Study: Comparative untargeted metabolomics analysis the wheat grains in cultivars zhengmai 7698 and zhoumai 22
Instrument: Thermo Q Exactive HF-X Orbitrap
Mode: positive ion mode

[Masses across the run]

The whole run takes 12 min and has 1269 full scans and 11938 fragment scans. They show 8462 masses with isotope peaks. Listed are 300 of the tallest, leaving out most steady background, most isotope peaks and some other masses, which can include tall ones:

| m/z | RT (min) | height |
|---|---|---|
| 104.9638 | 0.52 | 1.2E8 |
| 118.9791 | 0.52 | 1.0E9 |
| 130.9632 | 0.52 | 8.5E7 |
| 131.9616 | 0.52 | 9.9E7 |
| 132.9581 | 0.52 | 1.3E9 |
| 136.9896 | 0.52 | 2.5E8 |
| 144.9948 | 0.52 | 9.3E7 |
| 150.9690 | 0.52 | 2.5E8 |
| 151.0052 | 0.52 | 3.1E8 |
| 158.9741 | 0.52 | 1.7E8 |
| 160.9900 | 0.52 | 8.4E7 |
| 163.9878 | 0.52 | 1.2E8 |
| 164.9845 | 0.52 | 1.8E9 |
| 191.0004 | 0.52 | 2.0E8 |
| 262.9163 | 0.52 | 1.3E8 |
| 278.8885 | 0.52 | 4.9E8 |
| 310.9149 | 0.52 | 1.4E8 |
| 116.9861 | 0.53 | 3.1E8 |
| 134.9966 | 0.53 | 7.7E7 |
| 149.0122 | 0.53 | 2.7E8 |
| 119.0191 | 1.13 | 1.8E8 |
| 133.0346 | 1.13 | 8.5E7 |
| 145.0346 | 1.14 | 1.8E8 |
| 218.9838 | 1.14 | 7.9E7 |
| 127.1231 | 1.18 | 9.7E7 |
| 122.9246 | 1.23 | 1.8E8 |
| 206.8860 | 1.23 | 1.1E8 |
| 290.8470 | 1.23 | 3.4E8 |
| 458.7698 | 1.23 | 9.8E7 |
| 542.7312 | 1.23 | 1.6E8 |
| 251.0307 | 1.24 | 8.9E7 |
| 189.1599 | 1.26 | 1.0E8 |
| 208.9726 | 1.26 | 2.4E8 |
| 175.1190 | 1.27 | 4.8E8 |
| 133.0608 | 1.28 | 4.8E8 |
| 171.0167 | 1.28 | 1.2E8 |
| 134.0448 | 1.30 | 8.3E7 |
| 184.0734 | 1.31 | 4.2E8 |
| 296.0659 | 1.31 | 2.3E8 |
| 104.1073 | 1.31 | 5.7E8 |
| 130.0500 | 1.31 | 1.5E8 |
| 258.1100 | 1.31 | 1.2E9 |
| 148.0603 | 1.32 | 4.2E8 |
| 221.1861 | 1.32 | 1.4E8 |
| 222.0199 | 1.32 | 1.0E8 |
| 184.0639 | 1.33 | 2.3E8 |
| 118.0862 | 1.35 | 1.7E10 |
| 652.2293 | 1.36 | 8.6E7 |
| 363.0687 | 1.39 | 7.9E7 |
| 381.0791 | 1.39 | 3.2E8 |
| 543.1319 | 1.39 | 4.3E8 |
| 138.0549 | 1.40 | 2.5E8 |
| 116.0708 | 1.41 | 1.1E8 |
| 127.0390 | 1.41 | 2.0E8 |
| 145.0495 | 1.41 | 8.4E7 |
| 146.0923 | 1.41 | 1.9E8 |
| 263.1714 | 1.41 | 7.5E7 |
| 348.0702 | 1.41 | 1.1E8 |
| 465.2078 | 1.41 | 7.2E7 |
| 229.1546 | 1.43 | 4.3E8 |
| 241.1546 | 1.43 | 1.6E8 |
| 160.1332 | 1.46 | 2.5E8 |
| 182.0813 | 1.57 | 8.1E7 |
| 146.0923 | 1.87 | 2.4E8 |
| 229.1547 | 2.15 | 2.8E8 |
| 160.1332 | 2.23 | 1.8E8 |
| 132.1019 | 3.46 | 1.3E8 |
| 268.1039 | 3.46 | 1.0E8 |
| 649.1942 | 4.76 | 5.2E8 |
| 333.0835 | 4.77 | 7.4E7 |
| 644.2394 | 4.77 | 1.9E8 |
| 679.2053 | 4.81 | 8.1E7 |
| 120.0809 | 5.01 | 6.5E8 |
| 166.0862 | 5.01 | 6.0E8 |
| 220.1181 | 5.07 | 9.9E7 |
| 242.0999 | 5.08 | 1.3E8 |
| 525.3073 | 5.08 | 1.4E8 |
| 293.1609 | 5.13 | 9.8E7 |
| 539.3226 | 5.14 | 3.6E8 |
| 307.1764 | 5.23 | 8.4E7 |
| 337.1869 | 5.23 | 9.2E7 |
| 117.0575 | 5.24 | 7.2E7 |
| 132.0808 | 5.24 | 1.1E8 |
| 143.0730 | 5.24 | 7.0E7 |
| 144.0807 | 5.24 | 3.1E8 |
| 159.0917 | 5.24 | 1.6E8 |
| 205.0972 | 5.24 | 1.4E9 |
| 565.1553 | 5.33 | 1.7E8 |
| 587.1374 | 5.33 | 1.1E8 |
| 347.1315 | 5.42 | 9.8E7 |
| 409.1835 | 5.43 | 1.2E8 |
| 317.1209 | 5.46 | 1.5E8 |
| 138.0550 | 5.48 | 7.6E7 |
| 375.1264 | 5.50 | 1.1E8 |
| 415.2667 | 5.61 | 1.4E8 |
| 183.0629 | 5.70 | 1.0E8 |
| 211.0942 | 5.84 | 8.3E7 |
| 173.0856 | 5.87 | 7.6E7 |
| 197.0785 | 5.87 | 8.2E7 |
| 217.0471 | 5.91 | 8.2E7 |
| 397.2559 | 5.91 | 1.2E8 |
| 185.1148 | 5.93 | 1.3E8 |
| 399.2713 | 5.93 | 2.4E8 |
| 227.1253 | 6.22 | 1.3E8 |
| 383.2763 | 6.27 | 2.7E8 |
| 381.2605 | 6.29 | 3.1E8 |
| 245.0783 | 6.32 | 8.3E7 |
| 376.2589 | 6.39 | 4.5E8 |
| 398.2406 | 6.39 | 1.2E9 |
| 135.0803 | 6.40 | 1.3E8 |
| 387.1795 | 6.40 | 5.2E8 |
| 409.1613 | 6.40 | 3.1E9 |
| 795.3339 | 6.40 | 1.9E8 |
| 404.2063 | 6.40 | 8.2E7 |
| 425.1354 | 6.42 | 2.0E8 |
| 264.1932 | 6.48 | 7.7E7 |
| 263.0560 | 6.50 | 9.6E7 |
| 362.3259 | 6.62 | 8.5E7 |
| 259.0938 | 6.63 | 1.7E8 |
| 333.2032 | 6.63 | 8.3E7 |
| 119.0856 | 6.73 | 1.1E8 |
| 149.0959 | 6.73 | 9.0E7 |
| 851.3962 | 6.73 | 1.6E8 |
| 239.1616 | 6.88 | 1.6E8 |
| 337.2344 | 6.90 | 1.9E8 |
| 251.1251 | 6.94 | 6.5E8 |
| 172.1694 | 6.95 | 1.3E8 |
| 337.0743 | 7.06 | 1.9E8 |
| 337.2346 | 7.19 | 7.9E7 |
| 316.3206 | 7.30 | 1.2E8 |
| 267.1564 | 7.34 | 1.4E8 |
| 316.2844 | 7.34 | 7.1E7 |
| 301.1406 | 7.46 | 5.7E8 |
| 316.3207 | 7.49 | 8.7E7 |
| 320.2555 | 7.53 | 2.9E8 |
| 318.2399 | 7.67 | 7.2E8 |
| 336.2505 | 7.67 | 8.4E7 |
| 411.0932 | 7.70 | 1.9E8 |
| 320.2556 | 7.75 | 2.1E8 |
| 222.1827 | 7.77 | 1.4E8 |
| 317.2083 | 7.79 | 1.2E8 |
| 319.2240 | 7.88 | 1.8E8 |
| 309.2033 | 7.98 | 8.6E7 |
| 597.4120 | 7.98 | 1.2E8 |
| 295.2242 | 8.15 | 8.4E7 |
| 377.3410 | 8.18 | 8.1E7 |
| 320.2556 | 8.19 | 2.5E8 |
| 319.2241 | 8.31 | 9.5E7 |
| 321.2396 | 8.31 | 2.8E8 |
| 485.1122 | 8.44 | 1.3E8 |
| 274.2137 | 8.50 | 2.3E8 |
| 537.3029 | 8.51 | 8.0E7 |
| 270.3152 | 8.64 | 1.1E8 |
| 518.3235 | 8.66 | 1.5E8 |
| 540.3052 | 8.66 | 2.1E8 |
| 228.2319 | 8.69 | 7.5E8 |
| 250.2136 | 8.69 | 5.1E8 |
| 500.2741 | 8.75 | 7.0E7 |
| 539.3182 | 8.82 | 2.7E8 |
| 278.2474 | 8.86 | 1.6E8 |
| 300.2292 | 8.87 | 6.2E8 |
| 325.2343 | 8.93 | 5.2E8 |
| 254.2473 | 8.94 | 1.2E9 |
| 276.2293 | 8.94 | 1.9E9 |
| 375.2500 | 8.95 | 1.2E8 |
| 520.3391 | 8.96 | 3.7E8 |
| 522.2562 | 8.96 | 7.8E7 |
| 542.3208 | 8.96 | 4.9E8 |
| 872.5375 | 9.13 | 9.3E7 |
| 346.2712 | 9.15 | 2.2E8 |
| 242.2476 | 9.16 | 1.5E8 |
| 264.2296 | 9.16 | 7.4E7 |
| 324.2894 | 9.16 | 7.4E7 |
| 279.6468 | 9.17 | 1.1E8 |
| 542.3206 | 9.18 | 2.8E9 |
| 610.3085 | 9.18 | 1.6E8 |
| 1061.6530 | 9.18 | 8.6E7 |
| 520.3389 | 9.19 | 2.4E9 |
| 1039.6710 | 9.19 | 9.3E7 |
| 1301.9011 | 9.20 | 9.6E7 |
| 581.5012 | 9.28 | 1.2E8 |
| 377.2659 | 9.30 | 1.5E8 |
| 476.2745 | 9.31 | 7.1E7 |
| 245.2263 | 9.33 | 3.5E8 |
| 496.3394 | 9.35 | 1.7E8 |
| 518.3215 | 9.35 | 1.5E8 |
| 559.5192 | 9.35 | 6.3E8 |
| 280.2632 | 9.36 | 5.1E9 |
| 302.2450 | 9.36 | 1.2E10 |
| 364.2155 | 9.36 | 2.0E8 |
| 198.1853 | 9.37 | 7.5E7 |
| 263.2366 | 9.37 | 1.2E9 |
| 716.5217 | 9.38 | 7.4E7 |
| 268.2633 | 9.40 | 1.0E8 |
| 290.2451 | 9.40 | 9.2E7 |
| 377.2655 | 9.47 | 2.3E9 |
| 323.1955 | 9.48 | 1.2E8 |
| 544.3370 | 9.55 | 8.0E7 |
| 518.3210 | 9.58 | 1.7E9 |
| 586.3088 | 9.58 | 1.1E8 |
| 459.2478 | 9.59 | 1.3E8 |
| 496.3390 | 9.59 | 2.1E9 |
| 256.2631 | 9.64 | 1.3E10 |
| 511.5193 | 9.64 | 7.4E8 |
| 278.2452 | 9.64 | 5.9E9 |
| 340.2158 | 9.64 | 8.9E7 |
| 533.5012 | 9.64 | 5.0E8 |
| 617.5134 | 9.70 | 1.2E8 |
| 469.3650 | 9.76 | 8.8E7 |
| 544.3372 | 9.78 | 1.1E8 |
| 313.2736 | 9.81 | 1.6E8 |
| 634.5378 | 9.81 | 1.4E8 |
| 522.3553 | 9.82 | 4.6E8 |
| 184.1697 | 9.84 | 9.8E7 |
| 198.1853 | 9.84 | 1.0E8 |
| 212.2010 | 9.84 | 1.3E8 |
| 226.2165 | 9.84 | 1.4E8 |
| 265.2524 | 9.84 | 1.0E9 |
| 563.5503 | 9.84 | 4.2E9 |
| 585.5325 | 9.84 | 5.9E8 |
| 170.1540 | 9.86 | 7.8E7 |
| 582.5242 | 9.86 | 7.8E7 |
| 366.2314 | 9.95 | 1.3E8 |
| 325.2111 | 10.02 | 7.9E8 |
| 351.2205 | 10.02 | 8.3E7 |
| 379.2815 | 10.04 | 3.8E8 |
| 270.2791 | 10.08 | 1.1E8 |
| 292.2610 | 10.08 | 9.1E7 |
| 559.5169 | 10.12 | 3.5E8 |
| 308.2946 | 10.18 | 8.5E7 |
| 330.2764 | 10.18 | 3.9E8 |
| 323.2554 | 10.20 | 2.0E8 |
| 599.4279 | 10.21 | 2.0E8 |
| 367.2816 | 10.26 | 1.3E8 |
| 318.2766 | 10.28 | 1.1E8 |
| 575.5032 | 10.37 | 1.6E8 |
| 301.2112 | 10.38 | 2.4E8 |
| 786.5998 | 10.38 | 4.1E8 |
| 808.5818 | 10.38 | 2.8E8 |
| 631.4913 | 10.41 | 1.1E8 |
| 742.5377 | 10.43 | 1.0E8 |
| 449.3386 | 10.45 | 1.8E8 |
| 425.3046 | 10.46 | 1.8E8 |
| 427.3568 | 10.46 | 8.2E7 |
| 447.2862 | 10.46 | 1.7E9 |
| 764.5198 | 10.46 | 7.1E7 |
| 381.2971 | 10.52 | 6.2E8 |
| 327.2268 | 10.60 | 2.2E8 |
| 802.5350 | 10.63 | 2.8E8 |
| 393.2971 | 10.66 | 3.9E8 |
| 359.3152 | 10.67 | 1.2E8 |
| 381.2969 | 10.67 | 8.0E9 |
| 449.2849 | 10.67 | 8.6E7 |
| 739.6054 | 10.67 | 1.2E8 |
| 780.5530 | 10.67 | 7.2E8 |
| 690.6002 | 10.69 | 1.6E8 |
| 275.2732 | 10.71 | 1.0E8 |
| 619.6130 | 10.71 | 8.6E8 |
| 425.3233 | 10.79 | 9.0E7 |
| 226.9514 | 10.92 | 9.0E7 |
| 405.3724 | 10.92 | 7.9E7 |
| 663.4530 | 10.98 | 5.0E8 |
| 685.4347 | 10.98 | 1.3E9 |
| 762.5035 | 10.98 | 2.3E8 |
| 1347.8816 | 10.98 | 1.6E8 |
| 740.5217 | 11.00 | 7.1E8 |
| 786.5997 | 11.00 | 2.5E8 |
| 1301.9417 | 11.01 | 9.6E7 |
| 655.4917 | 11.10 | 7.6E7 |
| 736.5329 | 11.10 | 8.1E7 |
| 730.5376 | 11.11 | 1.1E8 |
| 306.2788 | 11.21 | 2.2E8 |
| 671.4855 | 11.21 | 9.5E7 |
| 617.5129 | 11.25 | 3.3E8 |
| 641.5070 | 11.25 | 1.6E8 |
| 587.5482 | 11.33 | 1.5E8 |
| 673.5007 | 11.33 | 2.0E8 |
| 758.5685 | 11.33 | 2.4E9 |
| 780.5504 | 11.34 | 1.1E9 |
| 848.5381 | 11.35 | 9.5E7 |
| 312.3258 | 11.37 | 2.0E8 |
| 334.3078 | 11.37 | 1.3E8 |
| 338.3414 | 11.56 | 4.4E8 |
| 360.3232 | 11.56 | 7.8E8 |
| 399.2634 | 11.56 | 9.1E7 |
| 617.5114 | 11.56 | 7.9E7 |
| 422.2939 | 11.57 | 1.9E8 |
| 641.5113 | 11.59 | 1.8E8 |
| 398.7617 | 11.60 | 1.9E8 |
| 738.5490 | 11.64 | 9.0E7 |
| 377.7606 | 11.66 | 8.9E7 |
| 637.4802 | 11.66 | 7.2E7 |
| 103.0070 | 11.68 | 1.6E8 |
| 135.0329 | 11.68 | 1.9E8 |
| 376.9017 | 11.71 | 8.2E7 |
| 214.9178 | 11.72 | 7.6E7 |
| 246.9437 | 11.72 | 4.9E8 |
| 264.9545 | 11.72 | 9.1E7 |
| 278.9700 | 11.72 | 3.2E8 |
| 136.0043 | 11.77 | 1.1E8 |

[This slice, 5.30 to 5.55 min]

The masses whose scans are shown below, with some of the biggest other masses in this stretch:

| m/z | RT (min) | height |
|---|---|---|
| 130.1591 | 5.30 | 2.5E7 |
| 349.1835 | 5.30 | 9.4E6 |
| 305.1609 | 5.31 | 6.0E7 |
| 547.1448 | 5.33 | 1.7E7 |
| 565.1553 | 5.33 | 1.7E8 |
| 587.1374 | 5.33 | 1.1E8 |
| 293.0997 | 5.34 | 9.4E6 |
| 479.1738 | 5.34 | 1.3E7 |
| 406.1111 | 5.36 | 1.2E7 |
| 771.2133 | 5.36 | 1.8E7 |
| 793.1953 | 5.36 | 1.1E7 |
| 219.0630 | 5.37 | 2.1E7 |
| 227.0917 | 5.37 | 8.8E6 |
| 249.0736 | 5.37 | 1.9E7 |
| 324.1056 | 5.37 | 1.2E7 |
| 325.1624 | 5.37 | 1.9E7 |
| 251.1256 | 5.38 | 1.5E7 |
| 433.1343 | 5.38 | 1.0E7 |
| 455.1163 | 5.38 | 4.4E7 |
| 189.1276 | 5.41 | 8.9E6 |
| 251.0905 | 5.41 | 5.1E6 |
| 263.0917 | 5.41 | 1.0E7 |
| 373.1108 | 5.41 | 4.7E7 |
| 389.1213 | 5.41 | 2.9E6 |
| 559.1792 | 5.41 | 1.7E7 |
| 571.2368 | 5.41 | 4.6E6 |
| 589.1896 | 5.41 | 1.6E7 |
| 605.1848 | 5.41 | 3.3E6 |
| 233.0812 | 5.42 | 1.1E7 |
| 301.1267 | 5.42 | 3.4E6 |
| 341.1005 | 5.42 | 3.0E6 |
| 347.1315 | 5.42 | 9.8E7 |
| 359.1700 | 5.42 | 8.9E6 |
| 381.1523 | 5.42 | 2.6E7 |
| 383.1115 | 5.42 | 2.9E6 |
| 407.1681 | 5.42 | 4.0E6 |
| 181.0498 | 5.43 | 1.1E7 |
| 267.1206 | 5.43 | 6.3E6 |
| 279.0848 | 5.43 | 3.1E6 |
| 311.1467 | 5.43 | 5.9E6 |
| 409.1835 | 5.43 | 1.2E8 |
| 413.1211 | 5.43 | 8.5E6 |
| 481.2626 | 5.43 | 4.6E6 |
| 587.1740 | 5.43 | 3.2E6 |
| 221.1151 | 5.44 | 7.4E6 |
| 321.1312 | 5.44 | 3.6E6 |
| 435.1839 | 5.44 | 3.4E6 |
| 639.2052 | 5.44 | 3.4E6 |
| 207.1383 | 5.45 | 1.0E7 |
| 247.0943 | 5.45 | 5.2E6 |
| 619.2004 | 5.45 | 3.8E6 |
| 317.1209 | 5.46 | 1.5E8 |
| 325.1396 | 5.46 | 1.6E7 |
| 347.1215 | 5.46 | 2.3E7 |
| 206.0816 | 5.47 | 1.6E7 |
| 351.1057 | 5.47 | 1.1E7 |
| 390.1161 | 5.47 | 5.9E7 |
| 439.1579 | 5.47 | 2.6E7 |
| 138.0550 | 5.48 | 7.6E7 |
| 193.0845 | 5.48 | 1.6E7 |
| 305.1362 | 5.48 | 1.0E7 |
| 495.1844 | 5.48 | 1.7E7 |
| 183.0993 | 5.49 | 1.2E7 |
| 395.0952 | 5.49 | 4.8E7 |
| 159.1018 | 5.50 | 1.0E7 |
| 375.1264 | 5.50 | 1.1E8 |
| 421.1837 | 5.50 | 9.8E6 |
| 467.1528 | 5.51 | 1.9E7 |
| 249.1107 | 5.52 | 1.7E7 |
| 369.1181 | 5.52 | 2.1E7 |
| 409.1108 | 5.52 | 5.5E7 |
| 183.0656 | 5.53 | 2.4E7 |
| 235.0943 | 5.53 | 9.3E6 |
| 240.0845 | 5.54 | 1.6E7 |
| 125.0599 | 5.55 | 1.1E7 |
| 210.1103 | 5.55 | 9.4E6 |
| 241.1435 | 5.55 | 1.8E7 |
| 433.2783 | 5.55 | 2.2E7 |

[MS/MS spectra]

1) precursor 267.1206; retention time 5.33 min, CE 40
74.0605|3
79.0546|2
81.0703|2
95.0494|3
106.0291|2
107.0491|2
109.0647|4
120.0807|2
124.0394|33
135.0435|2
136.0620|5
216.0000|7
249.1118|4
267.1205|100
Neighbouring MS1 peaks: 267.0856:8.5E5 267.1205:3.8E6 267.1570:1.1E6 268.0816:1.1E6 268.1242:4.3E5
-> Ion formula probably C12H20NaO5+. The call may need more than this one scan.

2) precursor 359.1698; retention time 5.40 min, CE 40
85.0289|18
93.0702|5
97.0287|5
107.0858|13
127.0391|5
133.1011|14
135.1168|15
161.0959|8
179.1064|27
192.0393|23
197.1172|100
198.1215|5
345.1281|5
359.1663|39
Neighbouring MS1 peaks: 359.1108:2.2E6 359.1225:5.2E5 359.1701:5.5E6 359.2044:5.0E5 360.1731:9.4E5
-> Tentatively CC1(C)CC(OC2OC(CO)C(O)C(O)C2O)CC2(C)OC(=O)C=C12 or a related isomer (C17H26O8, [M+H]+).
Peak formulas, by exact mass: 85.0289 = C4H5O2+ | 93.0702 = C7H9+ | 97.0287 = C5H5O2+ | 107.0858 = C8H11+ | 127.0391 = C6H7O3+ | 133.1011 = C10H13+ | 135.1168 = C10H15+ | 161.0959 = C11H13O+ (loss of C6H14O7) | 179.1064 = C11H15O2+ (loss of C6H12O6) | 197.1172 = C11H17O3+ (loss of C6H10O5)

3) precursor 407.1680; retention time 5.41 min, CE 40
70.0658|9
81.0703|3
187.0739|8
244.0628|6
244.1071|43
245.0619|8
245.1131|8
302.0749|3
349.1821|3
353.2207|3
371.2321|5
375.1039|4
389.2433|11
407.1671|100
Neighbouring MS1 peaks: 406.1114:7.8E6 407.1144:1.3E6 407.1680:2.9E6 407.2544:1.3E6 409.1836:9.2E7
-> By mass alone: 81.0703 C6H9+, 70.0658 C4H8N+. The spectrum may be mixed.

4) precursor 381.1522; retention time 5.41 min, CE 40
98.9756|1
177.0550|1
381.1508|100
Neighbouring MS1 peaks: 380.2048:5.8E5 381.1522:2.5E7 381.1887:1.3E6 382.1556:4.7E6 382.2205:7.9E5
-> Elutes with scan 2, and together they fit one molecule, C17H26O8, as [M+H]+ there and [M+Na]+ here. So this ion is probably C17H26NaO8+.

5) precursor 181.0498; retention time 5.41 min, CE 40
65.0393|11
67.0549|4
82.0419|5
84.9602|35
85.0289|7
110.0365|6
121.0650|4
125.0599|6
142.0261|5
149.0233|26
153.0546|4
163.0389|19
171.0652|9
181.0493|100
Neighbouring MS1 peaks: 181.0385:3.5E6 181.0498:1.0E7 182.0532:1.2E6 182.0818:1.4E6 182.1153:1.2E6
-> Composition C9H9O4+; not identified further.
Peak formulas, by exact mass: 65.0393 = C5H5+ (loss of C4H4O4) | 67.0549 = C5H7+ (loss of C4H2O4) | 85.0289 = C4H5O2+ (loss of C5H4O2) | 110.0365 = C6H6O2+• | 125.0599 = C7H9O2+ (loss of C2O2) | 142.0261 = C6H6O4+• | 149.0233 = C8H5O3+ (loss of CH4O) | 153.0546 = C8H9O3+ (loss of CO) | 163.0389 = C9H7O3+ (loss of H2O) | 181.0493 = C9H9O4+ precursor

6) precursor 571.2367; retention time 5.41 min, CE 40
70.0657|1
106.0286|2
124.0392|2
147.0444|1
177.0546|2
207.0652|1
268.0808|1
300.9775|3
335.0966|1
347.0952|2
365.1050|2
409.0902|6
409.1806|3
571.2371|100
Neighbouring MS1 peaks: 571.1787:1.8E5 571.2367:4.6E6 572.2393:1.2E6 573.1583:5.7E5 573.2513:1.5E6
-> By mass alone: 70.0657 C4H8N+.

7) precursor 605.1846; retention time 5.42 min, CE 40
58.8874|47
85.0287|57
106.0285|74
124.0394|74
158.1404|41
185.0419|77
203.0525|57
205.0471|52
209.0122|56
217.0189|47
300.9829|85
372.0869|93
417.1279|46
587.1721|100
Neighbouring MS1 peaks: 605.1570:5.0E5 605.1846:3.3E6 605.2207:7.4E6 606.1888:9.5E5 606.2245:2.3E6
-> Ion formula probably C27H34NaO14+. A better scan would help confirm this. The spectrum may be mixed.
Peak formulas, by exact mass: 85.0287 = C4H5O2+ | 185.0419 = C6H10NaO5+ | 203.0525 = C6H12NaO6+ | 205.0471 = C9H10NaO4+ | 587.1721 = C27H32NaO13+ (loss of H2O)

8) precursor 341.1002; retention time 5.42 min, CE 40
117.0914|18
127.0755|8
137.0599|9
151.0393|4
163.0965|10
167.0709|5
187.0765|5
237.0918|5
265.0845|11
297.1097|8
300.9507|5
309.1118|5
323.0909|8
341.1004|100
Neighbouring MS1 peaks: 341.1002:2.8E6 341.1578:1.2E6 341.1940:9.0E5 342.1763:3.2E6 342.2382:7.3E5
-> Ion formula probably C15H18KN4O3+. This ion alone may not settle the call. The spectrum may be mixed.
Peak formulas, by exact mass: 117.0914 = C6H13O2+ | 127.0755 = C7H11O2+ | 137.0599 = C8H9O2+ | 167.0709 = C9H11O3+ (loss of C6H7KN4) | 187.0765 = C12H11O2+ (loss of C3H7KN4O) | 237.0918 = C14H16KN+• | 265.0845 = C13H14KN4+ (loss of C2H4O3) | 323.0909 = C15H16KN4O2+ (loss of H2O) | 341.1004 = C15H18KN4O3+ precursor

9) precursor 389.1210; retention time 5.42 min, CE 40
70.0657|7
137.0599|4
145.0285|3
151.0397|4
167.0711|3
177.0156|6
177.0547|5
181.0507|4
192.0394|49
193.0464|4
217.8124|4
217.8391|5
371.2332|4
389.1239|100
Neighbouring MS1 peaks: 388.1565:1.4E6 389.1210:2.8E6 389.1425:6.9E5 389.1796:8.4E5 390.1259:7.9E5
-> By mass alone: 70.0657 C4H8N+.

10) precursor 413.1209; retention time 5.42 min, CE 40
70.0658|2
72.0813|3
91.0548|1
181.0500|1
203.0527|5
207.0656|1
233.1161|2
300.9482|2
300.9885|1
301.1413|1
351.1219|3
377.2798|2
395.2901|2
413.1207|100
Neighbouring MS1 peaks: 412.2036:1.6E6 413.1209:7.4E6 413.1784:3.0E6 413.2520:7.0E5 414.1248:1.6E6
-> By mass alone: 91.0548 C7H7+, 72.0813 C4H10N+, 70.0658 C4H8N+.

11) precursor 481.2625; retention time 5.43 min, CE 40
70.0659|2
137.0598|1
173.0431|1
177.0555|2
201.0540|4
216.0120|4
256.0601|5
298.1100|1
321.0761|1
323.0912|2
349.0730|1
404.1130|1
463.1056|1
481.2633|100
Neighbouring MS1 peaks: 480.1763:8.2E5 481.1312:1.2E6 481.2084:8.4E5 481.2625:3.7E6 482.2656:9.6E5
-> By mass alone: 70.0659 C4H8N+.

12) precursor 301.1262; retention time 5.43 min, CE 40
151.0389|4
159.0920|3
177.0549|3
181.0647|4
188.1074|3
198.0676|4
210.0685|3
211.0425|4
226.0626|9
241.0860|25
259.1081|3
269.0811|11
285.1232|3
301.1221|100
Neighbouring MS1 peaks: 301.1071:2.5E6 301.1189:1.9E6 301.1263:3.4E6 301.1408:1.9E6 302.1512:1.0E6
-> By mass alone: 159.0920 C10H11N2+. The spectrum may be mixed.

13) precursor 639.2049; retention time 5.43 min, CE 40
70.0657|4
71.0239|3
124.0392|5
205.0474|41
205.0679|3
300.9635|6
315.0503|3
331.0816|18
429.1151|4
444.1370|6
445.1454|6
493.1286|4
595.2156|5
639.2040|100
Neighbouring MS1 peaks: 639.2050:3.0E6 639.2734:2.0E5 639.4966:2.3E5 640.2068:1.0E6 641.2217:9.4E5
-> Precursor loses CO2 to 595.2156. By mass alone: 71.0239 C2H3N2O+, 70.0657 C4H8N+.

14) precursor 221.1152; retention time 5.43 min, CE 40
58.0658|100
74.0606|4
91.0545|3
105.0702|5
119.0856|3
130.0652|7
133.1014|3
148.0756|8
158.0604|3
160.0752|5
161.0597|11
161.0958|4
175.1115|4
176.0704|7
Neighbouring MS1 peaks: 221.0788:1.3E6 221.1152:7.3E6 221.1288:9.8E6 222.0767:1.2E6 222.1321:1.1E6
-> By mass alone: 58.0658 C3H8N+. The spectrum may be mixed.

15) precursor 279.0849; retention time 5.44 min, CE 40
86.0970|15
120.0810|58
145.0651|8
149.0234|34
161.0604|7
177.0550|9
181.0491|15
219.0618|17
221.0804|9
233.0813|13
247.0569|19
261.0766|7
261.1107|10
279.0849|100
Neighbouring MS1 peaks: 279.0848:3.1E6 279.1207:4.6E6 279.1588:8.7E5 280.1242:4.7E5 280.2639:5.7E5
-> By mass alone: 120.0810 C8H10N+, 86.0970 C5H12N+. The spectrum may be mixed.

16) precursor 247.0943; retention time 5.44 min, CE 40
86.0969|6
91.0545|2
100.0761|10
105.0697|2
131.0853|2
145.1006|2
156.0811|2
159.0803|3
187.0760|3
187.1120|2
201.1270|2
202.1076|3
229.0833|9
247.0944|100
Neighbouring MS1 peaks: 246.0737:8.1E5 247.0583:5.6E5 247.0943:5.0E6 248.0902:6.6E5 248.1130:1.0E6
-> Precursor loses H2O to 229.0833. By mass alone: 156.0811 C11H10N+, 131.0853 C10H11+, 105.0697 C8H9+, 100.0761 C5H10NO+, 91.0545 C7H7+, 86.0969 C5H12N+.

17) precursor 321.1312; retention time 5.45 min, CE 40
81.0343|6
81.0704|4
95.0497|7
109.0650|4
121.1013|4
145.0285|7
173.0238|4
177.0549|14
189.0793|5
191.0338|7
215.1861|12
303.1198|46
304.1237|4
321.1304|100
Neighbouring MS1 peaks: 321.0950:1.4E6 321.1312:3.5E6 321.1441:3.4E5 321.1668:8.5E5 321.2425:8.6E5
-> Tentative formulas, best first: C15H22NaO6+ 0.29. By mass alone: 121.1013 C9H13+, 95.0497 C6H7O+, 81.0704 C6H9+, 81.0343 C5H5O+. The spectrum may be mixed.

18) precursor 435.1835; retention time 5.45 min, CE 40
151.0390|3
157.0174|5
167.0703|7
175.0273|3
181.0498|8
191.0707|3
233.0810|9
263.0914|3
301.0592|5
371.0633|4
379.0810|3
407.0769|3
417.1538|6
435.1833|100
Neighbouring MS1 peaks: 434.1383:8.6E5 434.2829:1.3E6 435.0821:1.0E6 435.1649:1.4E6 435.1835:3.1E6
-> No annotation. The spectrum may be mixed.

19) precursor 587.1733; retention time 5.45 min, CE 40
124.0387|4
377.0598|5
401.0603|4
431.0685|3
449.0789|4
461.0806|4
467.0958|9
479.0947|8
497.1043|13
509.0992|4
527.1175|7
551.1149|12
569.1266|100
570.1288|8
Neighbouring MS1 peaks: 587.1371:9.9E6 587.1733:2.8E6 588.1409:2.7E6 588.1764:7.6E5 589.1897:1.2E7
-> Ion formula probably C27H32NaO13+. This ion alone may not settle the call. The spectrum may be mixed.

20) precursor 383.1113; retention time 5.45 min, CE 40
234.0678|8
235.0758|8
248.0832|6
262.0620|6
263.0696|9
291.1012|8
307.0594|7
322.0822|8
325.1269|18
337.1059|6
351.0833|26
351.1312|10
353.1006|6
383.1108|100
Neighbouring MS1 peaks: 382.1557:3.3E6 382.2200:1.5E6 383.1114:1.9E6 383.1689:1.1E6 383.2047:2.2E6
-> Unknown. The spectrum may be mixed.

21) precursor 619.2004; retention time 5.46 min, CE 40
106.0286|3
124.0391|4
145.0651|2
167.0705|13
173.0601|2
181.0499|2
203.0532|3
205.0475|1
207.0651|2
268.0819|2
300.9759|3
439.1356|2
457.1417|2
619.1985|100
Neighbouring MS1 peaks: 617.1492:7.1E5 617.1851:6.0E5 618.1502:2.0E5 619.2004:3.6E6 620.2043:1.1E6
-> Ion formula probably C28H36NaO14+.
Peak formulas, by exact mass: 145.0651 = C10H9O+ | 167.0705 = C9H11O3+ | 173.0601 = C11H9O2+ | 181.0499 = C9H9O4+ | 203.0532 = C6H12NaO6+ | 205.0475 = C9H10NaO4+ | 207.0651 = C11H11O4+ | 439.1356 = C22H24NaO8+ (loss of C6H12O6) | 619.1985 = C28H36NaO14+ precursor

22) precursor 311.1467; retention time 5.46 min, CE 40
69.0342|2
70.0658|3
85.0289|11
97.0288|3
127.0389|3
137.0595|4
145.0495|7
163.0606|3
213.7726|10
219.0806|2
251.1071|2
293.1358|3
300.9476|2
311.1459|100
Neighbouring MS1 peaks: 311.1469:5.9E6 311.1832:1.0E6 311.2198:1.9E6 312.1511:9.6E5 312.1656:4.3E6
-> Precursor loses H2O to 293.1358. By mass alone: 97.0288 C5H5O2+, 85.0289 C4H5O2+, 70.0658 C4H8N+, 69.0342 C4H5O+.

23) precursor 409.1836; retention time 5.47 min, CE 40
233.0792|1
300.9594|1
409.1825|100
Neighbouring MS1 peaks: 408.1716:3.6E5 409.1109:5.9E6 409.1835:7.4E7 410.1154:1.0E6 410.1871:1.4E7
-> Ion formula probably C19H30NaO8+. A better scan would help confirm this.

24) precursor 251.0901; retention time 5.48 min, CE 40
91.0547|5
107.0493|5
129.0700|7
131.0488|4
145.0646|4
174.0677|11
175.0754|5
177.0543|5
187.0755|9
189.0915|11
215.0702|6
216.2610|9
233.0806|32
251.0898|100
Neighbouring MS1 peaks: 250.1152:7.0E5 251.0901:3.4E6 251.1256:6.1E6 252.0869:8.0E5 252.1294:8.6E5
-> Likely formula C13H14O5 ([M+H]+, ion C13H15O5+). The spectrum may be mixed.
Structure candidates for C13H14O5 [M+H]+, most likely first: Citrinin, CC1=C2C(=COC(C)C2C)C(=O)C(C(=O)O)=C1O, p=0.35 | none of these, p=0.65
Peak formulas, by exact mass: 91.0547 = C7H7+ (loss of C6H8O5) | 107.0493 = C7H7O+ (loss of C6H8O4) | 129.0700 = C10H9+ (loss of C3H6O5) | 131.0488 = C9H7O+ (loss of C4H8O4) | 145.0646 = C10H9O+ (loss of C3H6O4) | 174.0677 = C11H10O2+• | 175.0754 = C11H11O2+ (loss of C2H4O3) | 177.0543 = C10H9O3+ (loss of C3H6O2) | 187.0755 = C12H11O2+ (loss of CH2O2 + H2O) | 189.0915 = C12H13O2+ (loss of CH2O3) | 215.0702 = C13H11O3+ (loss of 2 H2O) | 233.0806 = C13H13O4+ (loss of H2O) | 251.0898 = C13H15O5+ precursor

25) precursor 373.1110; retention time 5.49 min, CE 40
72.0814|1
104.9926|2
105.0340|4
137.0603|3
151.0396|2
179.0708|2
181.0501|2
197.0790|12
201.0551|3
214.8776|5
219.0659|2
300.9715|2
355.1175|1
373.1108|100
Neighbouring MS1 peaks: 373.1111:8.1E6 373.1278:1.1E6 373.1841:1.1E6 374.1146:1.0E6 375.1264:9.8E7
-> Precursor loses C6H8O6 to 197.0790. By mass alone: 72.0814 C4H10N+.

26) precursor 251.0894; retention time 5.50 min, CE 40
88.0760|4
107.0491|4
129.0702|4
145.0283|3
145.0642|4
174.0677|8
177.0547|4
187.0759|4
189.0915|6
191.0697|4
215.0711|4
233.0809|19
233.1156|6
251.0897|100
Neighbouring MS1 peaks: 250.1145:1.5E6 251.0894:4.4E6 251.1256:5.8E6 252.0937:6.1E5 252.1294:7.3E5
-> Likely formula C13H14O5 ([M+H]+, ion C13H15O5+). The spectrum may be mixed.
Structure candidates for C13H14O5 [M+H]+, most likely first: Citrinin, CC1=C2C(=COC(C)C2C)C(=O)C(C(=O)O)=C1O, p=0.34 | none of these, p=0.66
Peak formulas, by exact mass: 107.0491 = C7H7O+ (loss of C6H8O4) | 129.0702 = C10H9+ (loss of C3H6O5) | 145.0283 = C9H5O2+ (loss of C4H10O3) | 174.0677 = C11H10O2+• | 177.0547 = C10H9O3+ (loss of C3H6O2) | 187.0759 = C12H11O2+ (loss of CH2O2 + H2O) | 189.0915 = C12H13O2+ (loss of CH2O3) | 215.0711 = C13H11O3+ (loss of 2 H2O) | 233.0809 = C13H13O4+ (loss of H2O) | 251.0897 = C13H15O5+ precursor

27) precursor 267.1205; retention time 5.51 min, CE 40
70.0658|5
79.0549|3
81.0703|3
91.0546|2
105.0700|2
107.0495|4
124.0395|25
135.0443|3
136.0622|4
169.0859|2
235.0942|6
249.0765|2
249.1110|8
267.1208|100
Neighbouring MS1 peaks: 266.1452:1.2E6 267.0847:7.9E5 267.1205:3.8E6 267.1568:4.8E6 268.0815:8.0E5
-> Precursor loses H2O to 249.1110. By mass alone: 105.0700 C8H9+, 91.0546 C7H7+, 81.0703 C6H9+, 79.0549 C6H7+, 70.0658 C4H8N+. The spectrum may be mixed.

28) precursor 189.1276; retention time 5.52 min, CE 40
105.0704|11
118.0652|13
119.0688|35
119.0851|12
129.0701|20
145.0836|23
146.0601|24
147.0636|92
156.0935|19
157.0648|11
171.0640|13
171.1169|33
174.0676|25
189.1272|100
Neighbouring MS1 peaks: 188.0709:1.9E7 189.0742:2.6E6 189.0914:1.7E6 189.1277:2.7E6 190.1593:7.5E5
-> Composition C13H17O+; not identified further. A better scan would help confirm this. The spectrum may be mixed.

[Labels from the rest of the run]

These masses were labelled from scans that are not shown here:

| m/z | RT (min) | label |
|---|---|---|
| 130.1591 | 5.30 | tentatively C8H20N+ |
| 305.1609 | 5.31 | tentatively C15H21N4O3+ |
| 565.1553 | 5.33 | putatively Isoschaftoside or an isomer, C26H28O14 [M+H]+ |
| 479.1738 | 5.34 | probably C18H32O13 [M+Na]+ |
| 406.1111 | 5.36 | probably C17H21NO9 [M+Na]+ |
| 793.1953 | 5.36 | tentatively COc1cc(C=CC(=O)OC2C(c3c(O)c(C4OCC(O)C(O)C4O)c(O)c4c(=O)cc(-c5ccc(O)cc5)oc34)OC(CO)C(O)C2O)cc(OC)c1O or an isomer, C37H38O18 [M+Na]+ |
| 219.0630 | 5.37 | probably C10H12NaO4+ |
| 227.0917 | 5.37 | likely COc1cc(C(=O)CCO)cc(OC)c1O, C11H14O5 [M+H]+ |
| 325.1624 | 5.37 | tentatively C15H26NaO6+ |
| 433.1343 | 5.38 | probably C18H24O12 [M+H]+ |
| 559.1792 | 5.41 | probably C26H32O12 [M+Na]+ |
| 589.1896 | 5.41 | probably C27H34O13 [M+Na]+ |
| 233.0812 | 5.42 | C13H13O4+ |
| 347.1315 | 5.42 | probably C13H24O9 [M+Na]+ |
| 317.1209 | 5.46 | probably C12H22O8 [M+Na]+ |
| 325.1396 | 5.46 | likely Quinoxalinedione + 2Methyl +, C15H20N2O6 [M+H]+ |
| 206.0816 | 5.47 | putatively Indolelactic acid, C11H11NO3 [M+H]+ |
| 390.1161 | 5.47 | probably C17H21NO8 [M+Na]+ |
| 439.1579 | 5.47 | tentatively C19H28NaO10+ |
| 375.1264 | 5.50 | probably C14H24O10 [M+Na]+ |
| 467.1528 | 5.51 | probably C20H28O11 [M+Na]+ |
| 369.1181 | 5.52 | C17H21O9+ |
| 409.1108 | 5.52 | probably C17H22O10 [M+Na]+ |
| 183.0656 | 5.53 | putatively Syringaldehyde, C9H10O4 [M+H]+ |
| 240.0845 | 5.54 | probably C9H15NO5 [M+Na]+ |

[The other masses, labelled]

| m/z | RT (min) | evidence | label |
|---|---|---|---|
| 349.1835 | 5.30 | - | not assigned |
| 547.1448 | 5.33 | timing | probably [M+H-H2O]+ of the molecule that gives 565.1553 (putatively Isoschaftoside or an isomer) |
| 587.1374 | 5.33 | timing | probably [M+Na]+ of the molecule that gives 565.1553 (putatively Isoschaftoside or an isomer) |
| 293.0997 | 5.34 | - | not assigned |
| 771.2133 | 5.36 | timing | probably [M+H]+ of the molecule that gives 793.1953 (C37H38O18) |
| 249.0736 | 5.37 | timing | probably [M+Na]+ of the molecule that gives 227.0917 (likely COc1cc(C(=O)CCO)cc(OC)c1O) |
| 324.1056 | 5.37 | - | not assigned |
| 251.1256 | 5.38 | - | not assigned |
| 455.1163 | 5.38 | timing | probably [M+Na]+ of the molecule that gives 433.1343 (C18H24O12) |
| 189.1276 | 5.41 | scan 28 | probably C13H17O+ (the spectrum may be mixed) |
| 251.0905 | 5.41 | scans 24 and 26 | probably C13H14O5 [M+H]+ (the spectrum may be mixed) |
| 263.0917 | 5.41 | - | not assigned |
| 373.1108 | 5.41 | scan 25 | not assigned |
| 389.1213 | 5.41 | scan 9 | not assigned |
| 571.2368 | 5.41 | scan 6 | not assigned |
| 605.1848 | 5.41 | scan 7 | tentatively C27H34NaO14+ (the spectrum may be mixed) |
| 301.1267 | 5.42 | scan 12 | not assigned |
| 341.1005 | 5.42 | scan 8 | tentatively C15H18KN4O3+ (the spectrum may be mixed) |
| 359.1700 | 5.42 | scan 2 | tentatively CC1(C)CC(OC2OC(CO)C(O)C(O)C2O)CC2(C)OC(=O)C=C12 or an isomer, C17H26O8 [M+H]+ |
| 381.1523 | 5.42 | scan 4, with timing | probably [M+Na]+ of the molecule that gives 359.1700 (C17H26O8) |
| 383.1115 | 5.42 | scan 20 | not assigned |
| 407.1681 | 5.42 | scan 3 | not assigned |
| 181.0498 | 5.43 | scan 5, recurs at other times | C9H9O4+ (perhaps background, or a peak's tail) |
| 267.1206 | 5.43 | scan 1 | tentatively C12H20NaO5+ |
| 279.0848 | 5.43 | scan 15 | not assigned |
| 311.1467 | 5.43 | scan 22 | not assigned |
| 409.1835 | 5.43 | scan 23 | tentatively C19H30NaO8+ |
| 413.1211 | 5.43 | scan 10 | not assigned |
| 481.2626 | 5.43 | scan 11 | not assigned |
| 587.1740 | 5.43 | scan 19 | tentatively C27H32NaO13+ (the spectrum may be mixed) |
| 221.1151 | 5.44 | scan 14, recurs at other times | not assigned (perhaps background, or a peak's tail) |
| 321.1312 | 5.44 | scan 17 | not assigned |
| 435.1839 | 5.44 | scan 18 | not assigned |
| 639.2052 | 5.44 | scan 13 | not assigned |
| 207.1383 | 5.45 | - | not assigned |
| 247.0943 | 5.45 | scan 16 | not assigned |
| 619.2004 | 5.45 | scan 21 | tentatively C28H36NaO14+ |
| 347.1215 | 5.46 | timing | probably [M+Na]+ of the molecule that gives 325.1396 (likely Quinoxalinedione + 2Methyl +) |
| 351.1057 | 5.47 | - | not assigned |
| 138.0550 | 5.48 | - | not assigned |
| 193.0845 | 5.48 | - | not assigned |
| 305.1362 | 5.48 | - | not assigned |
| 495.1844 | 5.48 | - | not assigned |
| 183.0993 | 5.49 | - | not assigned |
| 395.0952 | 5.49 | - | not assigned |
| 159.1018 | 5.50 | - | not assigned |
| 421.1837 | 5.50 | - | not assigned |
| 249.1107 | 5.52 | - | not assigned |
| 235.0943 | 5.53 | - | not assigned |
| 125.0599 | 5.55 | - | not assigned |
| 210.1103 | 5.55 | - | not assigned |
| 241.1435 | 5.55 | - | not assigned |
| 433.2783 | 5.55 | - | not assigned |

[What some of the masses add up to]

- At 5.33 min, 3 masses probably come from one molecule, putatively Isoschaftoside or an isomer (C26H28O14): 565.1553 [M+H]+, 587.1374 [M+Na]+ and 547.1448 [M+H-H2O]+.
- At 5.36 min, 2 masses probably come from one molecule, tentatively COc1cc(C=CC(=O)OC2C(c3c(O)c(C4OCC(O)C(O)C4O)c(O)c4c(=O)cc(-c5ccc(O)cc5)oc34)OC(CO)C(O)C2O)cc(OC)c1O or an isomer (C37H38O18): 793.1953 [M+Na]+ and 771.2133 [M+H]+.
- At 5.37 min, 2 masses probably come from one molecule, likely COc1cc(C(=O)CCO)cc(OC)c1O (C11H14O5): 227.0917 [M+H]+ and 249.0736 [M+Na]+.
- At 5.38 min, 2 masses probably come from one molecule, C18H24O12: 433.1343 [M+H]+ and 455.1163 [M+Na]+.
- At 5.42 min, 2 masses probably come from one molecule, tentatively CC1(C)CC(OC2OC(CO)C(O)C(O)C2O)CC2(C)OC(=O)C=C12 or an isomer (C17H26O8): 359.1700 [M+H]+ and 381.1523 [M+Na]+.
- At 5.46 min, 2 masses probably come from one molecule, likely Quinoxalinedione + 2Methyl + (C15H20N2O6): 325.1396 [M+H]+ and 347.1215 [M+Na]+.